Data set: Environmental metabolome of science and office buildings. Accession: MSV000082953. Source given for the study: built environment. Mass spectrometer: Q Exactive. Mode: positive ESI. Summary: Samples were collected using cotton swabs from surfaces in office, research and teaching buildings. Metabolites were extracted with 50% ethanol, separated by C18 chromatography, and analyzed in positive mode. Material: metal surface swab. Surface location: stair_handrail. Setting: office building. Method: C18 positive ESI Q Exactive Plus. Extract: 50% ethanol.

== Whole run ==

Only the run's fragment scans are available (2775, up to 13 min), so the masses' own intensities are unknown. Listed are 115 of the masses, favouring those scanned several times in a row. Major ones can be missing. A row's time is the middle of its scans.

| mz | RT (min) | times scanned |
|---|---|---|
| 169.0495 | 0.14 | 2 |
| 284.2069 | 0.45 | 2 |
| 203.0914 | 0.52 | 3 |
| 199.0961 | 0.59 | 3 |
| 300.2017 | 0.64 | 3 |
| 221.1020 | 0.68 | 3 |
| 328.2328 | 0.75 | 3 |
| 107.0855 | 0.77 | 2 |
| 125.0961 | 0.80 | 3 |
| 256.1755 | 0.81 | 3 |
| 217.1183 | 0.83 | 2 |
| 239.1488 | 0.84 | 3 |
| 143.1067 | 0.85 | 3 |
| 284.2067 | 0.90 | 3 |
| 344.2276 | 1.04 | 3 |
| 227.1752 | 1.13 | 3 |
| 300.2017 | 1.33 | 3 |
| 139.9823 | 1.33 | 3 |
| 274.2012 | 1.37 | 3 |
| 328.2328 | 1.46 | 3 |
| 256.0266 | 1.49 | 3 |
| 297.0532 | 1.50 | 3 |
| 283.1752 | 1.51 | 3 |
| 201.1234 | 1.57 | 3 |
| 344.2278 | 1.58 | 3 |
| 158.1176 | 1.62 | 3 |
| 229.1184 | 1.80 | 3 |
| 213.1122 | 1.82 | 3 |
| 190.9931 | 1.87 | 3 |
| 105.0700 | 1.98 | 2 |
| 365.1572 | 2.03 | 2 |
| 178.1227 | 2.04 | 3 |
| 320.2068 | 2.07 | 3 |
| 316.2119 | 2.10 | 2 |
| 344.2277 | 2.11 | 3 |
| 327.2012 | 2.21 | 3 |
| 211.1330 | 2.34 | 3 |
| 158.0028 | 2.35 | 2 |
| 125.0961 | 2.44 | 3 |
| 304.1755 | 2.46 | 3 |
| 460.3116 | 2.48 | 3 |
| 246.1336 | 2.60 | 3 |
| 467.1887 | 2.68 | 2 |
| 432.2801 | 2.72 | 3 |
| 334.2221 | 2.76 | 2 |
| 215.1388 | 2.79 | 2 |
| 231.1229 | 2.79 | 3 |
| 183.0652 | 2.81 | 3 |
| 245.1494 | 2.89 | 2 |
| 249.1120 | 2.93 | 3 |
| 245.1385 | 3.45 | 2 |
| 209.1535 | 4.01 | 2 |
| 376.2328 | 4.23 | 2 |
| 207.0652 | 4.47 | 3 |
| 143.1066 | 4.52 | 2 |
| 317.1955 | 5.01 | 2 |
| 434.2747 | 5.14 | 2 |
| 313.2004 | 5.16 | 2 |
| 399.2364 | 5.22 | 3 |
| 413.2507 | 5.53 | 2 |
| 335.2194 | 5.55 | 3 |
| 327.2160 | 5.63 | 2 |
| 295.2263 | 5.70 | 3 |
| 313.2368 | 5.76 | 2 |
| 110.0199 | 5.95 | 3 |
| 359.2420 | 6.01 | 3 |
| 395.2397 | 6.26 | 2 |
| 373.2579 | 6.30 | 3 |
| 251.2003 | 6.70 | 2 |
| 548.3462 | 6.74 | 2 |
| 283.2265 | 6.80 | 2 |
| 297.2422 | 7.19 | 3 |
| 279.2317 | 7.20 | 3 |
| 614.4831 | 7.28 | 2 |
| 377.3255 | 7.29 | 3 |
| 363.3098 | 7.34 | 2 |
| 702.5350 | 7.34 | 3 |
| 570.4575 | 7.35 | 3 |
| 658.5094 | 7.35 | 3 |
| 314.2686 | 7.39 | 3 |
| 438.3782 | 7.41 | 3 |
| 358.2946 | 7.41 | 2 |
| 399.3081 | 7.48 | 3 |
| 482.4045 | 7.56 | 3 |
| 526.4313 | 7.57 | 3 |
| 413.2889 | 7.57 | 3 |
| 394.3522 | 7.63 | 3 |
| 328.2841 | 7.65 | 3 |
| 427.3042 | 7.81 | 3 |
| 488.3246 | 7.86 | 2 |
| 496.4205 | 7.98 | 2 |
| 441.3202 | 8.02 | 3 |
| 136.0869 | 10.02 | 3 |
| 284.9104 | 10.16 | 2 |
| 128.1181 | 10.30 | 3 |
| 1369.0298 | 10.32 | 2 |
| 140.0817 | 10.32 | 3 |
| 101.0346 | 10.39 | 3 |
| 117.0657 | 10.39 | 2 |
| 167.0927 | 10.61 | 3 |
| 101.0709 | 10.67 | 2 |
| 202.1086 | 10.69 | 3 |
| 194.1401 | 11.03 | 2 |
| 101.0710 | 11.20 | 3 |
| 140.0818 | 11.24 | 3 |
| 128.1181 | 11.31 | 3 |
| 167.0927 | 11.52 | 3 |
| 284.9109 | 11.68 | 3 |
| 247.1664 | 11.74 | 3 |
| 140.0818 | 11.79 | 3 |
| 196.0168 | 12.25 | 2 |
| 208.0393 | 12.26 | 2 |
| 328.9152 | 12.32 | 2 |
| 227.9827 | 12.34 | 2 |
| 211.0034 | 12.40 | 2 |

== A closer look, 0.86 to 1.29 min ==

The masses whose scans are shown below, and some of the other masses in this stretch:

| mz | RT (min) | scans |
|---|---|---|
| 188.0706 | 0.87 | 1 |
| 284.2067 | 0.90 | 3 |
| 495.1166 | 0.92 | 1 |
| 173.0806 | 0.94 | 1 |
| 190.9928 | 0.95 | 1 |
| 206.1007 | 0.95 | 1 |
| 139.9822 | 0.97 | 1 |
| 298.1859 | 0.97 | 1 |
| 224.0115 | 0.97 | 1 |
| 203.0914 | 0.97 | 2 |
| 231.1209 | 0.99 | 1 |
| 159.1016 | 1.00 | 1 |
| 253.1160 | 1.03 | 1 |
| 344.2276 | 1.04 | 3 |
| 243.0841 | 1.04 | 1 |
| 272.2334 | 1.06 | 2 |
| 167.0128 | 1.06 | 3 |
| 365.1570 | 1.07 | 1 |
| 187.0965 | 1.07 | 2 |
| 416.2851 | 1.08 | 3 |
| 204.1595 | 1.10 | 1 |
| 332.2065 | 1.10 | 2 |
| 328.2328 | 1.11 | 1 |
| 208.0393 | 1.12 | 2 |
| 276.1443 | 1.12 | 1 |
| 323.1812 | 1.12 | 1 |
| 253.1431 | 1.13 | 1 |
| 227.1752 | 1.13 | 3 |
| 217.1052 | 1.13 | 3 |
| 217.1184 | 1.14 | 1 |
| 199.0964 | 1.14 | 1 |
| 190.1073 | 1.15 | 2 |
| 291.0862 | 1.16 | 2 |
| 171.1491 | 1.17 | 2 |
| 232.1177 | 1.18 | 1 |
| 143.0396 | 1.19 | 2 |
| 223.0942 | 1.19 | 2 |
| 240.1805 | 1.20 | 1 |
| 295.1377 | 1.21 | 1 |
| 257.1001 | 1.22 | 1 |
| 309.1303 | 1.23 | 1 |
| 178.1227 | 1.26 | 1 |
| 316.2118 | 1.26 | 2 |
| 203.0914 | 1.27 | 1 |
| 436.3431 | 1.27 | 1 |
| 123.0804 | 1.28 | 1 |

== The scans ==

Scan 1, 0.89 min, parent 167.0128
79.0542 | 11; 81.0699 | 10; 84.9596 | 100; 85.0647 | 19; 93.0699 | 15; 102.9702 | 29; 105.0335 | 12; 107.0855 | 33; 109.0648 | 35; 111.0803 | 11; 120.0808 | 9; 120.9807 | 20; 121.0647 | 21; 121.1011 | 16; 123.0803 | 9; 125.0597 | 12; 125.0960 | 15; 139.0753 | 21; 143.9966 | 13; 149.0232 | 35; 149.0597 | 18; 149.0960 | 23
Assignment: Reads as inorganic or metal-containing ion. A better scan would help confirm this. Confidence 0.78.

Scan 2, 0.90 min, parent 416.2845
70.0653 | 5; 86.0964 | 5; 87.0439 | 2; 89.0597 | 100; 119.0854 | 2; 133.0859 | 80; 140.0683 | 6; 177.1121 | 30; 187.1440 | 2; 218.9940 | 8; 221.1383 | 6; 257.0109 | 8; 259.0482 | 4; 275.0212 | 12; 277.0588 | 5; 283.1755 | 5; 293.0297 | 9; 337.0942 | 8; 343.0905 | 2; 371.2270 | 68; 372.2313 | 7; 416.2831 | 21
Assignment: Likely formula C18H38O9 ([M+NH4]+, ion C18H42NO9+). Confidence 0.81. Class: Organooxygen compounds.
Ranked candidates for C18H38O9 [M+NH4]+:
3,6,9,12,15,18,21,24-octaoxahexacosan-1-ol, CCOCCOCCOCCOCCOCCOCCOCCOCCO 0.41
not listed 0.59
Annotated peaks:
m/z 89.0597 C4H9O2+
m/z 133.0859 C6H13O3+
m/z 177.1121 C8H17O4+
m/z 221.1383 C10H21O5+
m/z 283.1755 C12H27O7+ loss of C6H15NO2
m/z 371.2270 C16H35O9+ loss of C2H7N
m/z 416.2831 precursor

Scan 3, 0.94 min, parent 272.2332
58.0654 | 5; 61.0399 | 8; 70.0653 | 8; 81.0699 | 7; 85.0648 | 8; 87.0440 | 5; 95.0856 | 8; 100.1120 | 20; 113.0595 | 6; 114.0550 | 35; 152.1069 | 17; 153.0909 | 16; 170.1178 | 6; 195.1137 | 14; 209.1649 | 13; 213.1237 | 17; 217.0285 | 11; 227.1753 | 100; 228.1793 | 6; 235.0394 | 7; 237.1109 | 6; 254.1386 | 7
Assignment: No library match. No formula scored well. Mass differences fit C2H7N to 227.1753. Low-mass fragments fit 170.1178 C9H16NO2+, 114.0550 C5H8NO2+, 113.0595 C6H9O2+, 100.1120 C6H14N+, 95.0856 C7H11+, 85.0648 C5H9O+, 81.0699 C6H9+, 70.0653 C4H8N+, 58.0654 C3H8N+.

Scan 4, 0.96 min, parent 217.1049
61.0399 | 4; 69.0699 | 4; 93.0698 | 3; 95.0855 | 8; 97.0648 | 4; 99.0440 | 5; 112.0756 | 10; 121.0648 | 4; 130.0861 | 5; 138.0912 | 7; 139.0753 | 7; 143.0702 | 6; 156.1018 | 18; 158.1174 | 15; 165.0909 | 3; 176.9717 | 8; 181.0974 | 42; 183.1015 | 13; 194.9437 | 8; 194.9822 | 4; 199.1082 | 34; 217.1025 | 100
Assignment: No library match. No formula scored well. Low-mass fragments fit 143.0702 C7H11O3+, 138.0912 C8H12NO+, 112.0756 C6H10NO+, 93.0698 C7H9+.

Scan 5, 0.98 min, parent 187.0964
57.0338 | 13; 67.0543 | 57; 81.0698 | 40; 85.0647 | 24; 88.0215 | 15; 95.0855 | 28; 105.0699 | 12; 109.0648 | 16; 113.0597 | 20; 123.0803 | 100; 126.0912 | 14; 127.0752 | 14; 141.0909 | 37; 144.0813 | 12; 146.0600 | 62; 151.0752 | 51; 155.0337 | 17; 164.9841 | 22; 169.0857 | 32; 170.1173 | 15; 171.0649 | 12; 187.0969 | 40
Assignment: Likely formula C9H14O4 ([M+H]+, ion C9H15O4+). Confidence 0.87.
Annotated peaks:
m/z 57.0338 C3H5O+ loss of C6H10O3
m/z 67.0543 C5H7+ loss of C4H8O4
m/z 81.0698 C6H9+ loss of C3H6O4
m/z 85.0647 C5H9O+ loss of C4H6O3
m/z 95.0855 C7H11+ loss of C2H4O4
m/z 105.0699 C8H9+
m/z 109.0648 C7H9O+ loss of C2H6O3
m/z 113.0597 C6H9O2+ loss of C3H6O2
m/z 123.0803 C8H11O+ loss of CH2O2 + H2O
m/z 127.0752 C7H11O2+ loss of C2H4O2
m/z 141.0909 C8H13O2+ loss of CH2O2
m/z 151.0752 C9H11O2+ loss of 2 H2O
m/z 169.0857 C9H13O3+ loss of H2O
m/z 171.0649 C8H11O4+ loss of CH4
m/z 187.0969 precursor

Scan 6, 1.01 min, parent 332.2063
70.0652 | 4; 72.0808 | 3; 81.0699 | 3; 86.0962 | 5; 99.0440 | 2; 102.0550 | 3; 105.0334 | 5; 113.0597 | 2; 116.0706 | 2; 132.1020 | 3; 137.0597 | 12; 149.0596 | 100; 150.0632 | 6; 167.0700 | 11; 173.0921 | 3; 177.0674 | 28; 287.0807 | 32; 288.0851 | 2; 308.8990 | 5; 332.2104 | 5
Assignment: Likely formula C16H26O6 ([M+NH4]+, ion C16H30NO6+). A better scan would help confirm this. Confidence 0.71.
Annotated peaks:
m/z 105.0334 C7H5O+
m/z 137.0597 C8H9O2+
m/z 149.0596 C9H9O2+
m/z 167.0700 C9H11O3+
m/z 332.2104 precursor

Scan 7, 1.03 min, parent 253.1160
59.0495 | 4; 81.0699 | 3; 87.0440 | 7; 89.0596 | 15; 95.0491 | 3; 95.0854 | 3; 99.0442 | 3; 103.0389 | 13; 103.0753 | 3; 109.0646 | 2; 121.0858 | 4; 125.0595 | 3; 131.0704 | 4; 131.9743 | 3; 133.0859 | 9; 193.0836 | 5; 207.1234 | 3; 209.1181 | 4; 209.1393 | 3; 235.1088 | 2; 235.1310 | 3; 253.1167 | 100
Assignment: Ion formula probably C10H18N2NaO4+. This spectrum alone may not be enough to confirm it. Confidence 0.70.
Ranked candidates for C10H18N2O4 [M+Na]+:
N,N'-Diacetyl-lysine, CC(=O)NCCCCC(NC(C)=O)C(=O)O 0.47
not listed 0.53
Annotated peaks:
m/z 59.0495 C3H7O+ loss of C7H11N2NaO3
m/z 81.0699 C6H9+ loss of C4H9N2NaO4
m/z 87.0440 C4H7O2+ loss of C6H11N2NaO2
m/z 89.0596 C4H9O2+ loss of C6H9N2NaO2
m/z 95.0491 C6H7O+ loss of C4H11N2NaO3
m/z 95.0854 C7H11+ loss of C3H7N2NaO4
m/z 99.0442 C5H7O2+ loss of C5H11N2NaO2
m/z 103.0389 C4H7O3+ loss of C6H11N2NaO
m/z 103.0753 C5H11O2+ loss of C5H7N2NaO2
m/z 109.0646 C7H9O+ loss of C3H9N2NaO3
m/z 121.0858 C5H13O3+ loss of C5H5N2NaO
m/z 125.0595 C7H9O2+ loss of C3H9N2NaO2
m/z 131.0704 C6H11O3+ loss of C4H7N2NaO
m/z 133.0859 C6H13O3+ loss of C4H5N2NaO
m/z 193.0836 C9H14NaO3+ loss of CH4N2O
m/z 253.1167 precursor

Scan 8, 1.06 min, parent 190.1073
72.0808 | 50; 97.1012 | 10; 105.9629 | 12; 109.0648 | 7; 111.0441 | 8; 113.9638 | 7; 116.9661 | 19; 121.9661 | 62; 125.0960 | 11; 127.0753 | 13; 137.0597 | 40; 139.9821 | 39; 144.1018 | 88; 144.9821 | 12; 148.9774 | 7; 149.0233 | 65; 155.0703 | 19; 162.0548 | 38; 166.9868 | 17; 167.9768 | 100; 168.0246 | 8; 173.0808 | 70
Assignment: Ion formula probably C8H16NO4+.

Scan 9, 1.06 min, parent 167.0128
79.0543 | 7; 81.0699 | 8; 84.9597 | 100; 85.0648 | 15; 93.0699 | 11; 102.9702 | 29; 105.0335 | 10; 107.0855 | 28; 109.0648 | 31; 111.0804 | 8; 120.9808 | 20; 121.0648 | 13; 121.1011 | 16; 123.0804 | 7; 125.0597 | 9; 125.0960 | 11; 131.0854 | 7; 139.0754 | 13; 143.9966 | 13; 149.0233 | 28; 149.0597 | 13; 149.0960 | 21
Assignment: Reads as inorganic or metal-containing ion. A better scan would help confirm this. Confidence 0.78.

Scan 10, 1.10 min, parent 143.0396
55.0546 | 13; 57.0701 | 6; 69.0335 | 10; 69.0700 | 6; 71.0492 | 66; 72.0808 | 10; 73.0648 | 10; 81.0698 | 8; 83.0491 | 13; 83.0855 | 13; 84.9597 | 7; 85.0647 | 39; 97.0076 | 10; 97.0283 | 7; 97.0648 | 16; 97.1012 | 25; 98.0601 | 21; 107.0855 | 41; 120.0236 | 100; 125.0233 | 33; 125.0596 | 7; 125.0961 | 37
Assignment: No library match. No formula scored well. Low-mass fragments fit 98.0601 C5H8NO+, 97.0648 C6H9O+, 83.0491 C5H7O+, 81.0698 C6H9+, 71.0492 C4H7O+, 69.0700 C5H9+, 69.0335 C4H5O+.

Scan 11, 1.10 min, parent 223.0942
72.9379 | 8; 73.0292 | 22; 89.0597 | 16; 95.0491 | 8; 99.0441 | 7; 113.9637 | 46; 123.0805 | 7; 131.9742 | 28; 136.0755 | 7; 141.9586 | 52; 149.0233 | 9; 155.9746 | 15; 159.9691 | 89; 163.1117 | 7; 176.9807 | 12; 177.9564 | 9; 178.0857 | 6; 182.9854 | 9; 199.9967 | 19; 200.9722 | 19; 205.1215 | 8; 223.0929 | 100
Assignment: Ion formula probably C10H16NaO4+. This ion alone may not settle the call. Some main peaks are unassigned, so the spectrum may be mixed.

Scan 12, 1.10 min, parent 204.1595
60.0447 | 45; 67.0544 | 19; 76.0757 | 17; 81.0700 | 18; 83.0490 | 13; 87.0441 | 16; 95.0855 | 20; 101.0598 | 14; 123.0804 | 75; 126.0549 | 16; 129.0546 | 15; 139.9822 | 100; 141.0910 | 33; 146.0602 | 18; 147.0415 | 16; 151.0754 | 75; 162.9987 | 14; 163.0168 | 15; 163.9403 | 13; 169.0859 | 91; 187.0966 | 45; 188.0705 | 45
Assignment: Ion formula probably C10H22NO3+. A better scan would help confirm this. Some main peaks are unassigned, so the spectrum may be mixed.

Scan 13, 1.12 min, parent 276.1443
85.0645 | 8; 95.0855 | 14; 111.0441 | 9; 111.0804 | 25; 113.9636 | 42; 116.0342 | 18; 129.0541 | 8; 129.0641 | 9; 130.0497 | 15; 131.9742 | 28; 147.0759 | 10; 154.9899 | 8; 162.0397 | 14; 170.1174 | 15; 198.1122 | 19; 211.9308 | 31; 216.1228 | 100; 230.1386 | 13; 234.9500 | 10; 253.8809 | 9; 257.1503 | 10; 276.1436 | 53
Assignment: Likely formula C12H21NO6 ([M+H]+, ion C12H22NO6+). Confidence 0.97.
Annotated peaks:
m/z 85.0645 C5H9O+ loss of C7H13NO5
m/z 95.0855 C7H11+ loss of C5H11NO6
m/z 111.0441 C6H7O2+ loss of C6H15NO4
m/z 111.0804 C7H11O+ loss of C5H11NO5
m/z 116.0342 C4H6NO3+ loss of C8H16O3
m/z 129.0541 C6H9O3+ loss of C6H13NO3
m/z 130.0497 C5H8NO3+ loss of C7H14O3
m/z 162.0397 C5H8NO5+ loss of C7H14O
m/z 170.1174 C9H16NO2+ loss of C3H6O4
m/z 198.1122 C10H16NO3+ loss of C2H6O3
m/z 216.1228 C10H18NO4+ loss of C2H4O2
m/z 230.1386 C11H20NO4+ loss of CH2O2
m/z 276.1436 precursor

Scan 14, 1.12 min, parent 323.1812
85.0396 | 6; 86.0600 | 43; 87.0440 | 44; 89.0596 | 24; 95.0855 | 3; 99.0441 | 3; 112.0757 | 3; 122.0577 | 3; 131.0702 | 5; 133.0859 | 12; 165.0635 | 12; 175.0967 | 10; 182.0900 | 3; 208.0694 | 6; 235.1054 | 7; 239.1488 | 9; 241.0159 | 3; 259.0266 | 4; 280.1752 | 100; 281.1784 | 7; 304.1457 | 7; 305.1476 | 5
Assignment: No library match. Candidate ion formulas, none certain: C13H27N2O7+, score 0.37. Mass differences fit HNCO to 280.1752. Low-mass fragments fit 133.0859 C6H13O3+, 89.0596 C4H9O2+, 87.0440 C4H7O2+, 86.0600 C4H8NO+, 85.0396 C3H5N2O+.

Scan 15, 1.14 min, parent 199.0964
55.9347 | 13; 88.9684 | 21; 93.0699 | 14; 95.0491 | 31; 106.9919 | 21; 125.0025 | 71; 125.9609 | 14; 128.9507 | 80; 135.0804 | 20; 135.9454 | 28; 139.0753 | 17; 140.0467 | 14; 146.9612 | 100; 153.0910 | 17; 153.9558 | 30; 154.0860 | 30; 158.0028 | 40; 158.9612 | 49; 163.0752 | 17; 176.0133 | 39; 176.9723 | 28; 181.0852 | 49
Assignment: Ion formula probably C10H15O4+. A better scan would help confirm this. Some main peaks are unassigned, so the spectrum may be mixed.

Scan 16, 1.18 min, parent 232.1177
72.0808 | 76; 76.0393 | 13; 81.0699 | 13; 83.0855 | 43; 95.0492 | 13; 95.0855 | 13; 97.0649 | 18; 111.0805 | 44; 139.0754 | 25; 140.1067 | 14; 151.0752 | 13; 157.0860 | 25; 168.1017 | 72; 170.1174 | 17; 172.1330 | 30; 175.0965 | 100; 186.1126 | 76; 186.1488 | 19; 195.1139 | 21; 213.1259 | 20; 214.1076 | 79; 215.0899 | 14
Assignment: Ion formula C10H18NO5+; adduct and structure open. Confidence 1.00. Class: Carboxylic acids and derivatives.
Annotated peaks:
m/z 72.0808 C4H10N+ loss of C6H8O5
m/z 76.0393 C2H6NO2+ loss of C8H12O3
m/z 81.0699 C6H9+ loss of C4H9NO5
m/z 83.0855 C6H11+ loss of C4H7NO5
m/z 95.0492 C6H7O+ loss of C4H11NO4
m/z 95.0855 C7H11+ loss of C3H7NO5
m/z 97.0649 C6H9O+ loss of C4H9NO4
m/z 111.0805 C7H11O+ loss of C3H7NO4
m/z 139.0754 C8H11O2+ loss of C2H7NO3
m/z 140.1067 C8H14NO+ loss of C2H4O4
m/z 151.0752 C9H11O2+
m/z 157.0860 C8H13O3+ loss of C2H5NO2
m/z 168.1017 C9H14NO2+ loss of CH2O2 + H2O
m/z 170.1174 C9H16NO2+ loss of CH2O3
m/z 175.0965 C8H15O4+ loss of C2H3NO
m/z 186.1126 C9H16NO3+ loss of CH2O2
m/z 214.1076 C10H16NO4+ loss of H2O

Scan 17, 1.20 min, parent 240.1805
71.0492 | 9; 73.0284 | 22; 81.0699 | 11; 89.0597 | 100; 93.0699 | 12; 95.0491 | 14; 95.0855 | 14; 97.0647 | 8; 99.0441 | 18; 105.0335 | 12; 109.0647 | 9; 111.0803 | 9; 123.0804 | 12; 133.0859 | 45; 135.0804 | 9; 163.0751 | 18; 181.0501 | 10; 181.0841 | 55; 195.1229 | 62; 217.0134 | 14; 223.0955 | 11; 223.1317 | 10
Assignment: Likely formula C10H22O5 ([M+NH4]+, ion C10H26NO5+). A better scan would help confirm this. Confidence 0.81.
Annotated peaks:
m/z 71.0492 C4H7O+
m/z 73.0284 C3H5O2+
m/z 81.0699 C6H9+
m/z 89.0597 C4H9O2+
m/z 93.0699 C7H9+
m/z 95.0491 C6H7O+
m/z 95.0855 C7H11+
m/z 97.0647 C6H9O+
m/z 99.0441 C5H7O2+
m/z 109.0647 C7H9O+
m/z 111.0803 C7H11O+
m/z 123.0804 C8H11O+
m/z 195.1229 C8H19O5+ loss of C2H7N

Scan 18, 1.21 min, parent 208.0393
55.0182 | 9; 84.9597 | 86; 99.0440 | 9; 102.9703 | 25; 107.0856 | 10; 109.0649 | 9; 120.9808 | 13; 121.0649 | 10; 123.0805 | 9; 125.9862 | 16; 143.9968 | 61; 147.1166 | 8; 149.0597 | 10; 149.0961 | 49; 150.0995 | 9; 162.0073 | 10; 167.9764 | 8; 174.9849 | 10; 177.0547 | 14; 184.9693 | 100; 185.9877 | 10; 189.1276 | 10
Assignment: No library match. No formula scored well. Low-mass fragments fit 55.0182 C3H3O+.

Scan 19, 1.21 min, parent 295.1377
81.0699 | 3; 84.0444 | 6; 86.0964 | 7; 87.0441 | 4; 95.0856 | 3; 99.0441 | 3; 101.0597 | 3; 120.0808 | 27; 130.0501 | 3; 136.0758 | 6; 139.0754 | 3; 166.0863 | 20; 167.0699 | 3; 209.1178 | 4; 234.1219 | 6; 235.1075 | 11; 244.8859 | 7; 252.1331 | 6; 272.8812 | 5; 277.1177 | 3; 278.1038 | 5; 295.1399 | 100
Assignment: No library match. No formula scored well. Mass differences fit HNCO to 252.1331. Low-mass fragments fit 166.0863 C9H12NO2+, 136.0758 C8H10NO+, 130.0501 C5H8NO3+, 101.0597 C5H9O2+, 99.0441 C5H7O2+, 95.0856 C7H11+, 87.0441 C4H7O2+, 86.0964 C5H12N+, 84.0444 C4H6NO+, 81.0699 C6H9+.

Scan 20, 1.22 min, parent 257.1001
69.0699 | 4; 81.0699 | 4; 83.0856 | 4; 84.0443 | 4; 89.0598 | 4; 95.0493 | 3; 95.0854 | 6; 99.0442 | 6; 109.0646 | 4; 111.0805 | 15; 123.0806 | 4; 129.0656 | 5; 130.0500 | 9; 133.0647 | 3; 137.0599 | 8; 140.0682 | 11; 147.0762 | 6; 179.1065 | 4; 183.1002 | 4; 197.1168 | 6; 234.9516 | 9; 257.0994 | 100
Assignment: Ion formula probably C10H18NaO6+. This ion alone may not settle the call. Confidence 0.82.
Annotated peaks:
m/z 69.0699 C5H9+ loss of C5H9NaO6
m/z 81.0699 C6H9+ loss of C4H9NaO6
m/z 83.0856 C6H11+ loss of C4H7NaO6
m/z 89.0598 C4H9O2+ loss of C6H9NaO4
m/z 95.0493 C6H7O+
m/z 95.0854 C7H11+ loss of C3H7NaO6
m/z 99.0442 C5H7O2+ loss of C5H11NaO4
m/z 109.0646 C7H9O+
m/z 111.0805 C7H11O+ loss of C3H7NaO5
m/z 123.0806 C8H11O+
m/z 133.0647 C9H9O+
m/z 137.0599 C8H9O2+
m/z 257.0994 precursor

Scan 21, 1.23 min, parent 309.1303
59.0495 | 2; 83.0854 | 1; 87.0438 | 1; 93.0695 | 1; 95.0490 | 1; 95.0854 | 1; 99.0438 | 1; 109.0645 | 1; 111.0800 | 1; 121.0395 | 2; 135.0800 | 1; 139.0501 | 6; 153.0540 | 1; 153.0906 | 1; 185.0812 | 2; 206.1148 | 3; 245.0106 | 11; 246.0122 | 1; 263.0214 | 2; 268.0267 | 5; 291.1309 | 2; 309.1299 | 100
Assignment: Ion formula probably C14H22NaO6+. This ion alone may not settle the call.

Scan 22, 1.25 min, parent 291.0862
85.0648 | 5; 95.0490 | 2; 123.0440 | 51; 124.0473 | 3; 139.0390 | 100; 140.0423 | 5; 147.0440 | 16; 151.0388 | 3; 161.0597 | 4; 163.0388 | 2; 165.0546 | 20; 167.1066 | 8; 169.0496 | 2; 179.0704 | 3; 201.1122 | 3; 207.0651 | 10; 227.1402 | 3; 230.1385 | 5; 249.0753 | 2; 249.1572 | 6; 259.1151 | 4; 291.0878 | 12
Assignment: Neutral formula C15H14O6 ([M+H]+); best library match epicatechin, SMILES Oc1cc(O)c2c(c1)OC(c1ccc(O)c(O)c1)C(O)C2. The spectrum does not separate it from 3`,4,4`,5,7-Pentahydroxyflavan (Oc1cc(O)c2c(c1)OC(c1ccc(O)c(O)c1)CC2O).
Annotated peaks:
m/z 95.0490 C6H7O+ loss of C9H8O5
m/z 123.0440 C7H7O2+ loss of C8H8O4
m/z 139.0390 C7H7O3+ loss of C8H8O3
m/z 147.0440 C9H7O2+ loss of C6H8O4
m/z 151.0388 C8H7O3+ loss of C7H8O3
m/z 161.0597 C10H9O2+ loss of C5H6O4
m/z 163.0388 C9H7O3+ loss of C6H8O3
m/z 165.0546 C9H9O3+ loss of C6H6O3
m/z 169.0496 C8H9O4+ loss of C7H6O2
m/z 179.0704 C10H11O3+ loss of C5H4O3
m/z 207.0651 C11H11O4+ loss of C4H4O2
m/z 249.0753 C13H13O5+ loss of C2H2O
m/z 291.0878 precursor

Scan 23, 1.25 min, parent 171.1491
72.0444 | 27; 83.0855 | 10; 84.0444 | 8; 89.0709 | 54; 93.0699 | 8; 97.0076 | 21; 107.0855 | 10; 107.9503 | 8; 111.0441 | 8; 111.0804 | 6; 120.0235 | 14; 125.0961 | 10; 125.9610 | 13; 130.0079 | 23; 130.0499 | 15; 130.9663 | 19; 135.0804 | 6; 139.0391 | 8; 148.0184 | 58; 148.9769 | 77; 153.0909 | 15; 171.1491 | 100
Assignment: Ion formula C9H19N2O+; adduct and structure open. A better scan would help confirm this. Some main peaks are unassigned, so the spectrum may be mixed.

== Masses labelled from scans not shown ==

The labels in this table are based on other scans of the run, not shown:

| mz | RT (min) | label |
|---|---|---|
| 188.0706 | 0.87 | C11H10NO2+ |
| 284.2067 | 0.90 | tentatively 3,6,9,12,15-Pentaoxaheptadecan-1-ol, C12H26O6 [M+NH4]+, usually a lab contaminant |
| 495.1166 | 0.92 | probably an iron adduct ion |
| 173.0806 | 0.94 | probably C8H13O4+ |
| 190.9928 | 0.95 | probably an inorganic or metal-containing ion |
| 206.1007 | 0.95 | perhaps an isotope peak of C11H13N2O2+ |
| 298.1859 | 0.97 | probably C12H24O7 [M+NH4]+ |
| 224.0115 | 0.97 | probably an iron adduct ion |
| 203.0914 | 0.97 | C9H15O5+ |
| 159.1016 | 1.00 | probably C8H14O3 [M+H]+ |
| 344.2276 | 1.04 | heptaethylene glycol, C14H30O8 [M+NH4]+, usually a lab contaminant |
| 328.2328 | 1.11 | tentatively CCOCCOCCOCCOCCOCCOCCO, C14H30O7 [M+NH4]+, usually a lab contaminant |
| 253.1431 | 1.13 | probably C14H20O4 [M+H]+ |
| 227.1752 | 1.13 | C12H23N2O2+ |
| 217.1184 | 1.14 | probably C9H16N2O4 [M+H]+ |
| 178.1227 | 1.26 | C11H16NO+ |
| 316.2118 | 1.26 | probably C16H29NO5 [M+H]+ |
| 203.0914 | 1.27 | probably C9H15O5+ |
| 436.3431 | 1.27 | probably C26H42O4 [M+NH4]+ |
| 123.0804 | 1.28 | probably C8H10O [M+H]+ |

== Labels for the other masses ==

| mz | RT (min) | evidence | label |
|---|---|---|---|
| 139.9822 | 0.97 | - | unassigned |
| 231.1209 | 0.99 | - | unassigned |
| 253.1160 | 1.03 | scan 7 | tentatively C10H18N2NaO4+ |
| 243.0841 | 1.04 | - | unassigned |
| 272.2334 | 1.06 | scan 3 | unassigned |
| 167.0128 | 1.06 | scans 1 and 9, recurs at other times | probably an inorganic or metal-containing ion (perhaps background, or a peak's tail) |
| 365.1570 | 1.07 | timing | probably [M+K]+ of the molecule that gives 344.2276 (heptaethylene glycol), usually a lab contaminant |
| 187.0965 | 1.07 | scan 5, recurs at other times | probably C9H14O4 [M+H]+ (perhaps background, or a peak's tail) |
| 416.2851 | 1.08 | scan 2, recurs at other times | probably C18H38O9 [M+NH4]+ (perhaps background, or a peak's tail) |
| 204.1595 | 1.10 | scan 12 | tentatively C10H22NO3+ (the spectrum may be mixed) |
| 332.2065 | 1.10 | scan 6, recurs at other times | probably C16H26O6 [M+NH4]+ (perhaps background, or a peak's tail) |
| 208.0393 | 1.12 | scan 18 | unassigned |
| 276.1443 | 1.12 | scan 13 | probably C12H21NO6 [M+H]+ |
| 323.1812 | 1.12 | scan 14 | unassigned |
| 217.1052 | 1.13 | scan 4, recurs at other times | unassigned (perhaps background, or a peak's tail) |
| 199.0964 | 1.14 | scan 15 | tentatively C10H15O4+ (the spectrum may be mixed) |
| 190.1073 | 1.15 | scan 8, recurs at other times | tentatively C8H16NO4+ (perhaps background, or a peak's tail) |
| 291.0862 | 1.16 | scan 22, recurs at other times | putatively epicatechin or an isomer, C15H14O6 [M+H]+ (perhaps background, or a peak's tail) |
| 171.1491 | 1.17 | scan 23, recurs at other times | probably C9H19N2O+ (the spectrum may be mixed) (perhaps background, or a peak's tail) |
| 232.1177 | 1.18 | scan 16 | C10H18NO5+ |
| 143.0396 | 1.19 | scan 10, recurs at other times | unassigned (perhaps background, or a peak's tail) |
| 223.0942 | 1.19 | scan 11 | tentatively C10H16NaO4+ (the spectrum may be mixed) |
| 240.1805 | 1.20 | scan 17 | probably C10H22O5 [M+NH4]+ |
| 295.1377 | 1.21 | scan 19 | unassigned |
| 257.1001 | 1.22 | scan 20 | tentatively C10H18NaO6+ |
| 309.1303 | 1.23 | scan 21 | tentatively C14H22NaO6+ |

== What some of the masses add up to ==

- At 1.04 min, 2 masses probably come from one molecule, heptaethylene glycol (C14H30O8), usually a lab contaminant: 344.2276 [M+NH4]+ and 365.1570 [M+K]+.